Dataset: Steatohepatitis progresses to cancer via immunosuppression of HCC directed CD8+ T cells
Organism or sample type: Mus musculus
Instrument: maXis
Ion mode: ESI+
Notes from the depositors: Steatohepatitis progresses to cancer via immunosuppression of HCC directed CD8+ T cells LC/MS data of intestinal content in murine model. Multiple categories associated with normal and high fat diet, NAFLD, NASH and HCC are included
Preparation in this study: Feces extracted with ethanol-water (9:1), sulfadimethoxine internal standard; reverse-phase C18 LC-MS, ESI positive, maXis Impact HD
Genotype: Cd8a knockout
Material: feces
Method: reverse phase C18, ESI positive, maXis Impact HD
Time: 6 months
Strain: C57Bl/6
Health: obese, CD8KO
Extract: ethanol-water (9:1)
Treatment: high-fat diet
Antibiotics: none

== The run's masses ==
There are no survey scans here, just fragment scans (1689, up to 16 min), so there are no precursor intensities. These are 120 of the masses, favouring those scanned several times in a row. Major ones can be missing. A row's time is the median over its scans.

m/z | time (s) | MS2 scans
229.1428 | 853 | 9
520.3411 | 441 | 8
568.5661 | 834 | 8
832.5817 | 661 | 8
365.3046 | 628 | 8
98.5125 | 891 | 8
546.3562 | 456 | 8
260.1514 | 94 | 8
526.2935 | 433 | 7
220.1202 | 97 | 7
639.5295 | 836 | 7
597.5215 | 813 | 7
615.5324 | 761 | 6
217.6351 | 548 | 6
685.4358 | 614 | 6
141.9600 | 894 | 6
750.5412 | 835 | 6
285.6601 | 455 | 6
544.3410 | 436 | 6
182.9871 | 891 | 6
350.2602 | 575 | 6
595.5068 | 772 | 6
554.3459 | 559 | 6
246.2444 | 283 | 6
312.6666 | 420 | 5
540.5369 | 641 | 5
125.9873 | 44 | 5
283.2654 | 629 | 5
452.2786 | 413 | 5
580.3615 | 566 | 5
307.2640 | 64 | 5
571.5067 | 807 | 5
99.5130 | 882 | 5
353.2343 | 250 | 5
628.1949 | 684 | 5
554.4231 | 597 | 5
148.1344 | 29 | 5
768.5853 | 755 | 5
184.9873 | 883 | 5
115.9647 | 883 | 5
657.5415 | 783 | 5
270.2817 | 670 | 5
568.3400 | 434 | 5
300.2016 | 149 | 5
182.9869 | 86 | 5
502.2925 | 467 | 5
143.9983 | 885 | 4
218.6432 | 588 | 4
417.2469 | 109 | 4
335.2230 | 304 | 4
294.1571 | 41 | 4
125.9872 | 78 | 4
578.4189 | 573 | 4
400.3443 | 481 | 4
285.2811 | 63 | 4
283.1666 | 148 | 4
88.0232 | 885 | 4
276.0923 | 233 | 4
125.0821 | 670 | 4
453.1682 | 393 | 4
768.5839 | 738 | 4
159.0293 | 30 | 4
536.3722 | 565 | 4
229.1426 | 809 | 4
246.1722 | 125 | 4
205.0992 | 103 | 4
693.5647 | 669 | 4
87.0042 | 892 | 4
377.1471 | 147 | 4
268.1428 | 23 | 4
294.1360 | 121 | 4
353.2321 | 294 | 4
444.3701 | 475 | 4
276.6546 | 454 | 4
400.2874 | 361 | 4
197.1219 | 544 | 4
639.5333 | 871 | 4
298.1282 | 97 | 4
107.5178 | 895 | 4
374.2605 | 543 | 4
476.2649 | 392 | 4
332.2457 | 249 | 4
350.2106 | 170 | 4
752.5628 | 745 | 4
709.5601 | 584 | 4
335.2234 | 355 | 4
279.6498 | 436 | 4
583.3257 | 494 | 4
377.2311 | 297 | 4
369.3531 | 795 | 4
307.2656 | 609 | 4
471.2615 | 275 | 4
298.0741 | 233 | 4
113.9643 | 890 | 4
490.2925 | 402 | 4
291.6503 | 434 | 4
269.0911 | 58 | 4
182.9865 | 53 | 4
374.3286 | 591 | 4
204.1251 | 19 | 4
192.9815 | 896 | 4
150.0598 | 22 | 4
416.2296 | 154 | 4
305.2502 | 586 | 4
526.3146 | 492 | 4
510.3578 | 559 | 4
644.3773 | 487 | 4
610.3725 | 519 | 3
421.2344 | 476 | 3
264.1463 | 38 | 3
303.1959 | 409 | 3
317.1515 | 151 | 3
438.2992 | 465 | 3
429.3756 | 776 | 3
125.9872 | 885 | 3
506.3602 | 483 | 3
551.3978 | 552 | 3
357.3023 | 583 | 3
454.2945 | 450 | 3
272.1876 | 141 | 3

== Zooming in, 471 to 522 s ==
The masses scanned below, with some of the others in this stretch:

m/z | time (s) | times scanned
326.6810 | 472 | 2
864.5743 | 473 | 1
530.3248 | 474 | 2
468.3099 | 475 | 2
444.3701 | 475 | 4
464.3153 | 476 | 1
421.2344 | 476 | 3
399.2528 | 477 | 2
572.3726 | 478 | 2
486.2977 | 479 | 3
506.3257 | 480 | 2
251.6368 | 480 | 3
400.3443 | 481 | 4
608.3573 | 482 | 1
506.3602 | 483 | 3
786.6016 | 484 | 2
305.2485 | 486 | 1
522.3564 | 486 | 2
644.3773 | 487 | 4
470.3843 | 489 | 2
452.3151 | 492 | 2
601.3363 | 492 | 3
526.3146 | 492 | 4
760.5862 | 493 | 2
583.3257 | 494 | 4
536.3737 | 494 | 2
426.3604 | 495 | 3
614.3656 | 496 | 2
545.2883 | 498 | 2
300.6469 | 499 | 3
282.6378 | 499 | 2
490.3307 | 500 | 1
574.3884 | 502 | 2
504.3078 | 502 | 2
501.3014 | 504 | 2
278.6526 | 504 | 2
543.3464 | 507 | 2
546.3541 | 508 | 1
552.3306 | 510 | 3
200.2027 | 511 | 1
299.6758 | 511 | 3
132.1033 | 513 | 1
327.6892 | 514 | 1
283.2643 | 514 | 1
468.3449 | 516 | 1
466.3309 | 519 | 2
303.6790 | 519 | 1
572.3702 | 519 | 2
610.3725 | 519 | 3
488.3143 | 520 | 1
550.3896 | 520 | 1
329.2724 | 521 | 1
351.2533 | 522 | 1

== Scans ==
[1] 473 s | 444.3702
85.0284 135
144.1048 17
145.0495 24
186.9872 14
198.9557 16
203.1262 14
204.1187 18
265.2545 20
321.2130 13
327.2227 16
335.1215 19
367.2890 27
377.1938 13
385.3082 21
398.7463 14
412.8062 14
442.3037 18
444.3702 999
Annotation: [M+H]+ of CAR 18:0;O, C25H49NO5 (rule-based lipid annotation).
Peaks:
  85.0284: C4H5O2+
  145.0495: C6H9O4+
  265.2545: C18H33O+
  367.2890: C22H39O4+
  444.3702: C25H50NO5+ precursor

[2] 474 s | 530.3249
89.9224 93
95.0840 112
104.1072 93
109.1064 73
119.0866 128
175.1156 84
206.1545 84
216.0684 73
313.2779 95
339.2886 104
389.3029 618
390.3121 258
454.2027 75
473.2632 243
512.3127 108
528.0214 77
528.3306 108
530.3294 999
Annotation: lysophosphatidylethanolamine; LPE 22:4; C27H48NO7P; [M+H]+. The chain is known only by its carbons and double bonds.
Peaks:
  119.0866: C9H11+
  206.1545: C13H20NO+
  216.0684: C12H10NO3+
  313.2779: C19H37O3+
  339.2886: C21H39O3+
  390.3121: C21H45NO3P+
  512.3127: C27H47NO6P+
  530.3294: C27H49NO7P+ precursor

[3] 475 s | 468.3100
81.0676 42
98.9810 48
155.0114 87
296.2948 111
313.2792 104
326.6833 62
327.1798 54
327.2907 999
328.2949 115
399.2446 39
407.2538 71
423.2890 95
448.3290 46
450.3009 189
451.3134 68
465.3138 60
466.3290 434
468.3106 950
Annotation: [M+H]+ of LPE 17:0, C22H46NO7P (rule-based lipid annotation). Branching and the place of the chain on the backbone are not determined.
Peaks:
  155.0114: C3H8O5P+
  296.2948: C19H38NO+
  313.2792: C19H37O3+
  327.2907: C20H39O3+
  407.2538: C20H40O6P+
  423.2890: C21H44O6P+
  450.3009: C22H45NO6P+
  468.3106: C22H47NO7P+ precursor

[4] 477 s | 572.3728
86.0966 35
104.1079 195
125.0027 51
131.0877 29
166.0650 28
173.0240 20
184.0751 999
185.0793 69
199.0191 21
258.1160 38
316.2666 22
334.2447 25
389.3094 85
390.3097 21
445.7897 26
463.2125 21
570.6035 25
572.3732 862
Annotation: [M+H]+ of LPC 22:4, C30H54NO7P (rule-based lipid annotation). The chain is known only by its carbons and double bonds.
Peaks:
  104.1079: C5H14NO+
  389.3094: C25H41O3+
  572.3732: C30H55NO7P+ precursor

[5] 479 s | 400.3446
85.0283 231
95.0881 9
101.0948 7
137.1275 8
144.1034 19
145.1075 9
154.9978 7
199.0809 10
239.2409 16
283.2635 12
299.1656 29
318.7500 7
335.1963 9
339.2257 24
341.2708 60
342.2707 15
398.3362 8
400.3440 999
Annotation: Level 3: CAR 16:0 | C23H45NO4 | [M+H]+.
Peaks:
  85.0283: C4H5O2+
  144.1034: C7H14NO2+
  239.2409: C16H31O+
  283.2635: C18H35O2+
  341.2708: C20H37O4+
  400.3440: C23H46NO4+ precursor

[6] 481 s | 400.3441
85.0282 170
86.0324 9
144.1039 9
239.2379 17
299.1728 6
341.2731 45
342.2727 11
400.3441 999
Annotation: CAR 16:0, C23H45NO4, [M+H]+; acylcarnitine by its class-specific fragments. The spectrum gives chain length, not branching or attachment site.
Peaks:
  85.0282: C4H5O2+
  144.1039: C7H14NO2+
  239.2379: C16H31O+
  341.2731: C20H37O4+
  400.3441: C23H46NO4+ precursor

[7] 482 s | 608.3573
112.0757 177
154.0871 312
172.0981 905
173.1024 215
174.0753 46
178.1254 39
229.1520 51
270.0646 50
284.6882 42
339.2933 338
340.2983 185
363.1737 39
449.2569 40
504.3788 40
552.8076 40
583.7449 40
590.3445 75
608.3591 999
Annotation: Tentative composition C29H55NO10P+.
Peaks:
  112.0757: C6H10NO+
  154.0871: C8H12NO2+
  172.0981: C8H14NO3+
  174.0753: C7H12NO4+
  178.1254: C11H16NO+
  270.0646: C11H12NO7+
  339.2933: C21H39O3+
  590.3445: C29H53NO9P+
  608.3591: C29H55NO10P+ precursor
Ranked candidates for C29H54NO10P [M+H]+:
  CCCCCCCCC=CCCCCCCCC(=O)OCC(O)COP(=O)(O)OCC(NC(=O)CCCC)C(=O)O: 0.24
  other: 0.76

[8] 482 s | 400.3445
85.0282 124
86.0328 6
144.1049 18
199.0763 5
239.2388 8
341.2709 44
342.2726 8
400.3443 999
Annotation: Fragments are those of a acylcarnitine. Mass fits CAR 16:0, C23H45NO4, as [M+H]+. Branching and the place of the chain on the backbone are not determined.
Peaks:
  85.0282: C4H5O2+
  239.2388: C16H31O+
  341.2709: C20H37O4+
  400.3443: C23H46NO4+ precursor

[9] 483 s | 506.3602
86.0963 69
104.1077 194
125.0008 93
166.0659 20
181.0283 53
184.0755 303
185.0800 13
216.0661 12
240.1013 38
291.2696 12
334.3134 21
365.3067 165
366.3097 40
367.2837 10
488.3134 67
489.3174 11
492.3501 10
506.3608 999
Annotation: Lipid LPC O-18:2 (C26H52NO6P, [M+H]+); chains and positions are not fixed.
Peaks:
  86.0963: C5H12N+
  104.1077: C5H14NO+
  125.0008: C2H6O4P+
  166.0659: C12H8N+
  334.3134: C22H40NO+
  365.3067: C23H41O3+
  506.3608: C26H53NO6P+ precursor

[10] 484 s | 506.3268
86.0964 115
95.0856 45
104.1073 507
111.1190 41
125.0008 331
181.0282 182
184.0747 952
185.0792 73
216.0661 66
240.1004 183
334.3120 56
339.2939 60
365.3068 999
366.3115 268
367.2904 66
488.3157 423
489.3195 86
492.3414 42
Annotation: Ion formula C25H49NO7P+; adduct and structure open. Class: Glycerophospholipids.
Peaks:
  86.0964: C5H12N+
  95.0856: C7H11+
  104.1073: C5H14NO+
  111.1190: C8H15+
  125.0008: C2H6O4P+
  184.0747: C5H15NO4P+
  240.1004: C8H19NO5P+
  334.3120: C22H40NO+
  365.3068: C23H41O3+
  367.2904: C22H39O4+
  488.3157: C25H47NO6P+

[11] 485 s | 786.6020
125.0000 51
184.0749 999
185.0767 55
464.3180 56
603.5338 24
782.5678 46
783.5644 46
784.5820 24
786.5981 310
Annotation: phosphatidylcholine; PC 36:2; C44H84NO8P; [M+H]+.
Peaks:
  125.0000: C2H6O4P+
  464.3180: C23H47NO6P+
  786.5981: C44H85NO8P+ precursor

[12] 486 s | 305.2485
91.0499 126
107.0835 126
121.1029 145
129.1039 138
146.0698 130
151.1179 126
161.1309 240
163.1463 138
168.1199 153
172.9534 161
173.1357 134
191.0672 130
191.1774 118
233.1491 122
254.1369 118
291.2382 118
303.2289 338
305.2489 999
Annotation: Fragments with one fitting formula: 121.1029 C9H13+.

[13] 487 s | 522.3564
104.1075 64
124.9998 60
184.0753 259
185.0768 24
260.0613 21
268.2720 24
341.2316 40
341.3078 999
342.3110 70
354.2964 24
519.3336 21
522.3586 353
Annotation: Ion formula C26H53NO7P+; adduct and structure open. Class: Glycerophospholipids.
Peaks:
  104.1075: C5H14NO+
  124.9998: C2H6O4P+
  341.3078: C21H41O3+
  522.3586: C26H53NO7P+ precursor

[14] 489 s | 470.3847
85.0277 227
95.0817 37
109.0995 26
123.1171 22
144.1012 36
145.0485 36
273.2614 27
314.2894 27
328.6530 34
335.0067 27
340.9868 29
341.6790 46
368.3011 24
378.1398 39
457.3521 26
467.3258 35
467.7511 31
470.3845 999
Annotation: Level 3: CAR 20:1;O | C27H51NO5 | [M+H]+.
Peaks:
  85.0277: C4H5O2+
  123.1171: C9H15+
  144.1012: C7H14NO2+
  368.3011: C25H38NO+
  470.3845: C27H52NO5+ precursor

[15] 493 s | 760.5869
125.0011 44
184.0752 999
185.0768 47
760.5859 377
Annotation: Lipid: PC 34:1 (C42H82NO8P, [M+H]+). Only the total of carbons and double bonds is known.
Peaks:
  125.0011: C2H6O4P+
  760.5859: C42H83NO8P+ precursor

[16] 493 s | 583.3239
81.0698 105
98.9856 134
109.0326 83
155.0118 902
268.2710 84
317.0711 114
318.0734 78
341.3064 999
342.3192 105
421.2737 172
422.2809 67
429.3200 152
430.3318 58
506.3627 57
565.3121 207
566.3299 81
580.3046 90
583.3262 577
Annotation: Likely the lipid LPI 18:0 (C27H53O12P, [M+H-H2O]+). This scan alone may not settle the call.
Peaks:
  81.0698: C6H9+
  98.9856: H4O4P+
  155.0118: C3H8O5P+
  341.3064: C21H41O3+
  421.2737: C21H42O6P+
  565.3121: C27H50O10P+
  583.3262: C27H52O11P+ precursor

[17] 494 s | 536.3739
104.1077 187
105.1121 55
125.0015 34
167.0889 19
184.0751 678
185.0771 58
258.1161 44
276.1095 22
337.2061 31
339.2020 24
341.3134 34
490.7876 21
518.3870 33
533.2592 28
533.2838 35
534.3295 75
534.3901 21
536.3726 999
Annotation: lysophosphatidylcholine; LPC 19:1; C27H54NO7P; [M+H]+. Double-bond position and branching are not determined.
Peaks:
  104.1077: C5H14NO+
  125.0015: C2H6O4P+
  536.3726: C27H55NO7P+ precursor

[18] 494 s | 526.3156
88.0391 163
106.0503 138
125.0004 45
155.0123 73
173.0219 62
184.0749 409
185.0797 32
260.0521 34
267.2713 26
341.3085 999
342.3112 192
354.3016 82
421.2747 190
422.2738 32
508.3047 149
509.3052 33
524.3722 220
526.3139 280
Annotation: Ion formula C24H49NO9P+; adduct and structure open. Class: Glycerophospholipids.
Peaks:
  88.0391: C3H6NO2+
  106.0503: C3H8NO3+
  125.0004: C2H6O4P+
  173.0219: C3H10O6P+
  341.3085: C21H41O3+
  354.3016: C21H40NO3+
  421.2747: C21H42O6P+
  508.3047: C24H47NO8P+
  526.3139: C24H49NO9P+ precursor

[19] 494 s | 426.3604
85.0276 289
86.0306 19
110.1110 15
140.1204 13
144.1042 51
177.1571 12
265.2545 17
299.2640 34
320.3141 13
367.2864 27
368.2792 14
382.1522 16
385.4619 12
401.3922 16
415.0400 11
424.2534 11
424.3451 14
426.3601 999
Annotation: acylcarnitine; CAR 18:1; C25H47NO4; [M+H]+. Double-bond position and branching are not determined.
Peaks:
  85.0276: C4H5O2+
  144.1042: C7H14NO2+
  265.2545: C18H33O+
  367.2864: C22H39O4+
  368.2792: C21H38NO4+
  426.3601: C25H48NO4+ precursor

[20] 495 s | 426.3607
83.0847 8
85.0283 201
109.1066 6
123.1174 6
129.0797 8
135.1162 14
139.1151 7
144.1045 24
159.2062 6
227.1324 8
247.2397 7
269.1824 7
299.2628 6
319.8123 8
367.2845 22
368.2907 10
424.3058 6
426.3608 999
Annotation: Level 3: CAR 18:1 | C25H47NO4 | [M+H]+.
Peaks:
  83.0847: C6H11+
  85.0283: C4H5O2+
  135.1162: C10H15+
  144.1045: C7H14NO2+
  367.2845: C22H39O4+
  426.3608: C25H48NO4+ precursor

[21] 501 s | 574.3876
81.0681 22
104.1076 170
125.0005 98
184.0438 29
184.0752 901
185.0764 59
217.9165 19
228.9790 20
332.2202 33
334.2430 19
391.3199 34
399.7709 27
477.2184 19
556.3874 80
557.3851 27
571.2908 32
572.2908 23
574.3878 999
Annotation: LPC 22:3, C30H56NO7P, [M+H]+; lysophosphatidylcholine by its class-specific fragments.
Peaks:
  104.1076: C5H14NO+
  125.0005: C2H6O4P+
  574.3878: C30H57NO7P+ precursor

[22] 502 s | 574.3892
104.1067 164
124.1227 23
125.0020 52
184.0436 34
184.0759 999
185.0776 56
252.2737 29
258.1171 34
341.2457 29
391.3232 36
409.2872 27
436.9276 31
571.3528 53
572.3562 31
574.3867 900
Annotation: Level 3: LPC 22:3 | C30H56NO7P | [M+H]+. Double-bond position and branching are not determined.
Peaks:
  104.1067: C5H14NO+
  125.0020: C2H6O4P+
  574.3867: C30H57NO7P+ precursor

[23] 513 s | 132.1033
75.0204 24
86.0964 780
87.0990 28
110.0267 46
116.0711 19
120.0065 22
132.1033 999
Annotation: C6H14NO2+; most likely C6H13NO2 as [M+H]+. No structure assigned. Class: Carboxylic acids and derivatives.
Peaks:
  86.0964: C5H12N+
  132.1033: C6H14NO2+ precursor
Ranked candidates for C6H13NO2 [M+H]+:
  2-(propylamino)propanoic acid, CCCNC(C)C(=O)O: 0.07
  Leucine, CC(C)CC(N)C(=O)O: 0.07
  other: 0.86

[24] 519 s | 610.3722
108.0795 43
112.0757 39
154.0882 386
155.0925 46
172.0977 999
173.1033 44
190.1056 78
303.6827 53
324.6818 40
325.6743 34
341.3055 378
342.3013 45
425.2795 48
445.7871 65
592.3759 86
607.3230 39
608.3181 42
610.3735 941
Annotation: C29H57NO10P+; most likely C29H56NO10P as [M+H]+. No structure assigned. Class: Glycerophospholipids.
Peaks:
  154.0882: C8H12NO2+
  172.0977: C8H14NO3+
  341.3055: C21H41O3+
  342.3013: C20H40NO3+
  610.3735: C29H57NO10P+ precursor
Ranked candidates for C29H56NO10P [M+H]+:
  CCCCCCCCCCCCCCCCCC(=O)OCC(O)COP(=O)(O)OCC(NC(=O)CCCC)C(=O)O: 0.24
  CCCCCCCCCCCCCCCCCC(=O)OCC(O)COP(=O)(O)OCCNC(=O)CCCCC(=O)O (in silico): 0.03
  other: 0.73

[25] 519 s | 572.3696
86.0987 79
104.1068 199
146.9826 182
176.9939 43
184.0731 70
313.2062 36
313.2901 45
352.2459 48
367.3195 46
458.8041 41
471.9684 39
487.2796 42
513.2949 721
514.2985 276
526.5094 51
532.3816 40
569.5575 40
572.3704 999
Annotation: Likely the lipid LPC 20:1 (C28H56NO7P, [M+Na]+).
Peaks:
  86.0987: C5H12N+
  104.1068: C5H14NO+
  146.9826: C2H5NaO4P+
  352.2459: C18H35NNaO4+
  487.2796: C23H45NaO7P+
  513.2949: C25H47NaO7P+
  572.3704: C28H56NNaO7P+ precursor

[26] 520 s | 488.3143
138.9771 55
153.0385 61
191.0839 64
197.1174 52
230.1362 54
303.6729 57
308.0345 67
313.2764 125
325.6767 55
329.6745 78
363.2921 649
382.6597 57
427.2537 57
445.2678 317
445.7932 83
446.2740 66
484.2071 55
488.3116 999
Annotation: Tentatively the lipid LPE O-18:1 (C23H48NO6P, [M+Na]+). This scan alone may not settle the call.
Peaks:
  313.2764: C19H37O3+
  445.2678: C21H43NaO6P+
  488.3116: C23H48NNaO6P+ precursor

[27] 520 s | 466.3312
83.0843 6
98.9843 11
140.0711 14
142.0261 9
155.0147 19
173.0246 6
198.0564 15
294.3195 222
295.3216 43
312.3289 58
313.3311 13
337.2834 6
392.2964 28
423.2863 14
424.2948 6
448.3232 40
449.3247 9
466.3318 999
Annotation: Comes out with scan 26, and together they fit one molecule, C23H48NO6P, as [M+Na]+ there and [M+H]+ here. So this ion is probably C23H49NO6P+.
Peaks:
  98.9843: H4O4P+
  140.0711: C7H10NO2+
  142.0261: C2H9NO4P+
  294.3195: C20H40N+
  312.3289: C20H42NO+
  392.2964: C20H43NO4P+
  423.2863: C21H44O6P+
  448.3232: C23H47NO5P+
  466.3318: C23H49NO6P+ precursor
Ranked candidates for C23H48NO6P [M+H]+:
  CCCCCCCCC=CCCCCCCCCNCCOP(=O)(O)OCC(O)CO (in silico): 0.09
  other: 0.91

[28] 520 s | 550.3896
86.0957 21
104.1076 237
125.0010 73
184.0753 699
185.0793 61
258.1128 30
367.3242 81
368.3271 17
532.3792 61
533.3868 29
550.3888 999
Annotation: Elutes with scan 25, and together they fit one molecule, C28H56NO7P, as [M+Na]+ there and [M+H]+ here. Fragments are those of a lysophosphatidylcholine. Mass fits LPC 20:1, C28H56NO7P, as [M+H]+. The chain is known only by its carbons and double bonds.
Peaks:
  104.1076: C5H14NO+
  125.0010: C2H6O4P+
  367.3242: C23H43O3+
  532.3792: C28H55NO6P+
  550.3888: C28H57NO7P+ precursor

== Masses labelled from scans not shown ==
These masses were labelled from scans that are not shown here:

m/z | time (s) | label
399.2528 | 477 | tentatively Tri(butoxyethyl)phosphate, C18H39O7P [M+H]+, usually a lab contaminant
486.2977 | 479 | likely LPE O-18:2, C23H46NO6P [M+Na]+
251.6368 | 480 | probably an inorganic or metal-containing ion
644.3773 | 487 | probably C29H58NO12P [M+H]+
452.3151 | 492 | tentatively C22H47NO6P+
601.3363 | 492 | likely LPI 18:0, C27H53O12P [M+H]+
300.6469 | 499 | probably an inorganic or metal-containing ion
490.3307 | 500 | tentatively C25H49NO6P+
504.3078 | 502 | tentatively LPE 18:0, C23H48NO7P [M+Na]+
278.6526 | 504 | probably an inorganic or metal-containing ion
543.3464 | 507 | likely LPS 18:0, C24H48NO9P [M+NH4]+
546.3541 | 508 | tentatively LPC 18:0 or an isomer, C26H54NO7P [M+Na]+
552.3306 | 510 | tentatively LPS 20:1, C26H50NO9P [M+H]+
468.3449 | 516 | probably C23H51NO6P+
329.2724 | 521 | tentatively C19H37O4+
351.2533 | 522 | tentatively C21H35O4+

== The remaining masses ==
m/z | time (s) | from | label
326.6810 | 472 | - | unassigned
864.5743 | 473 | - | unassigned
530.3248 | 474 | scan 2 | LPE 22:4, C27H48NO7P [M+H]+
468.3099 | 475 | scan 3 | LPE 17:0, C22H46NO7P [M+H]+
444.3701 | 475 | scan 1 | CAR 18:0;O, C25H49NO5 [M+H]+
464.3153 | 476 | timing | probably [M+H]+ of the molecule that gives 486.2977 (likely LPE O-18:2)
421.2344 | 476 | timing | probably [M+Na]+ of the molecule that gives 399.2528 (tentatively Tri(butoxyethyl)phosphate), usually a lab contaminant
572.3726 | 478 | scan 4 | LPC 22:4, C30H54NO7P [M+H]+
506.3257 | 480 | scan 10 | C25H49NO7P+
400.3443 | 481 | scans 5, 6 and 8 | CAR 16:0, C23H45NO4 [M+H]+
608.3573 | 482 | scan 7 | tentatively C29H55NO10P+
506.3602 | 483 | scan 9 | LPC O-18:2, C26H52NO6P [M+H]+
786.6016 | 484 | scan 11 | PC 36:2, C44H84NO8P [M+H]+
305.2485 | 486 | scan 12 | unassigned
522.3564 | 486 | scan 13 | C26H53NO7P+
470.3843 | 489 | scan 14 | CAR 20:1;O, C27H51NO5 [M+H]+
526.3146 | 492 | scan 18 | C24H49NO9P+
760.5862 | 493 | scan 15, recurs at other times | PC 34:1, C42H82NO8P [M+H]+ (perhaps background, or a peak's tail)
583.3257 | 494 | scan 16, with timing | probably [M+H-H2O]+ of the molecule that gives 601.3363 (likely LPI 18:0)
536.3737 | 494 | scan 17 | LPC 19:1, C27H54NO7P [M+H]+
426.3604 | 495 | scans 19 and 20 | CAR 18:1, C25H47NO4 [M+H]+
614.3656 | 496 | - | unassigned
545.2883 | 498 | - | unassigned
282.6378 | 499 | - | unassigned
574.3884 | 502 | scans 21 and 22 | LPC 22:3, C30H56NO7P [M+H]+
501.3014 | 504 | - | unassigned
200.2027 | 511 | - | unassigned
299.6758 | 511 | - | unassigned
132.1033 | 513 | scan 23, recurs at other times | probably C6H13NO2 [M+H]+ (perhaps background, or a peak's tail)
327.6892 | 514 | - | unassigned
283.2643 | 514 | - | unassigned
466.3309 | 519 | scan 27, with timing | probably [M+H]+ of the molecule that gives 488.3143 (tentatively LPE O-18:1)
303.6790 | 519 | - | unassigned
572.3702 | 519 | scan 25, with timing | probably [M+Na]+ of the molecule that gives 550.3896 (LPC 20:1)
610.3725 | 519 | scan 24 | probably C29H56NO10P [M+H]+
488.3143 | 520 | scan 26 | tentatively LPE O-18:1, C23H48NO6P [M+Na]+
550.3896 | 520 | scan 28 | LPC 20:1, C28H56NO7P [M+H]+

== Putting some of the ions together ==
- At 477 s, 2 masses probably come from one molecule, tentatively Tri(butoxyethyl)phosphate (C18H39O7P), usually a lab contaminant: 399.2528 [M+H]+ and 421.2344 [M+Na]+.
- At 479 s, 2 masses probably come from one molecule, likely LPE O-18:2 (C23H46NO6P): 486.2977 [M+Na]+ and 464.3153 [M+H]+.
- At 492 s, 2 masses probably come from one molecule, likely LPI 18:0 (C27H53O12P): 601.3363 [M+H]+ and 583.3257 [M+H-H2O]+.
- At 520 s, 2 masses probably come from one molecule, tentatively LPE O-18:1 (C23H48NO6P): 488.3143 [M+Na]+ and 466.3309 [M+H]+.
- At 520 s, 2 masses probably come from one molecule, LPC 20:1 (C28H56NO7P): 550.3896 [M+H]+ and 572.3702 [M+Na]+.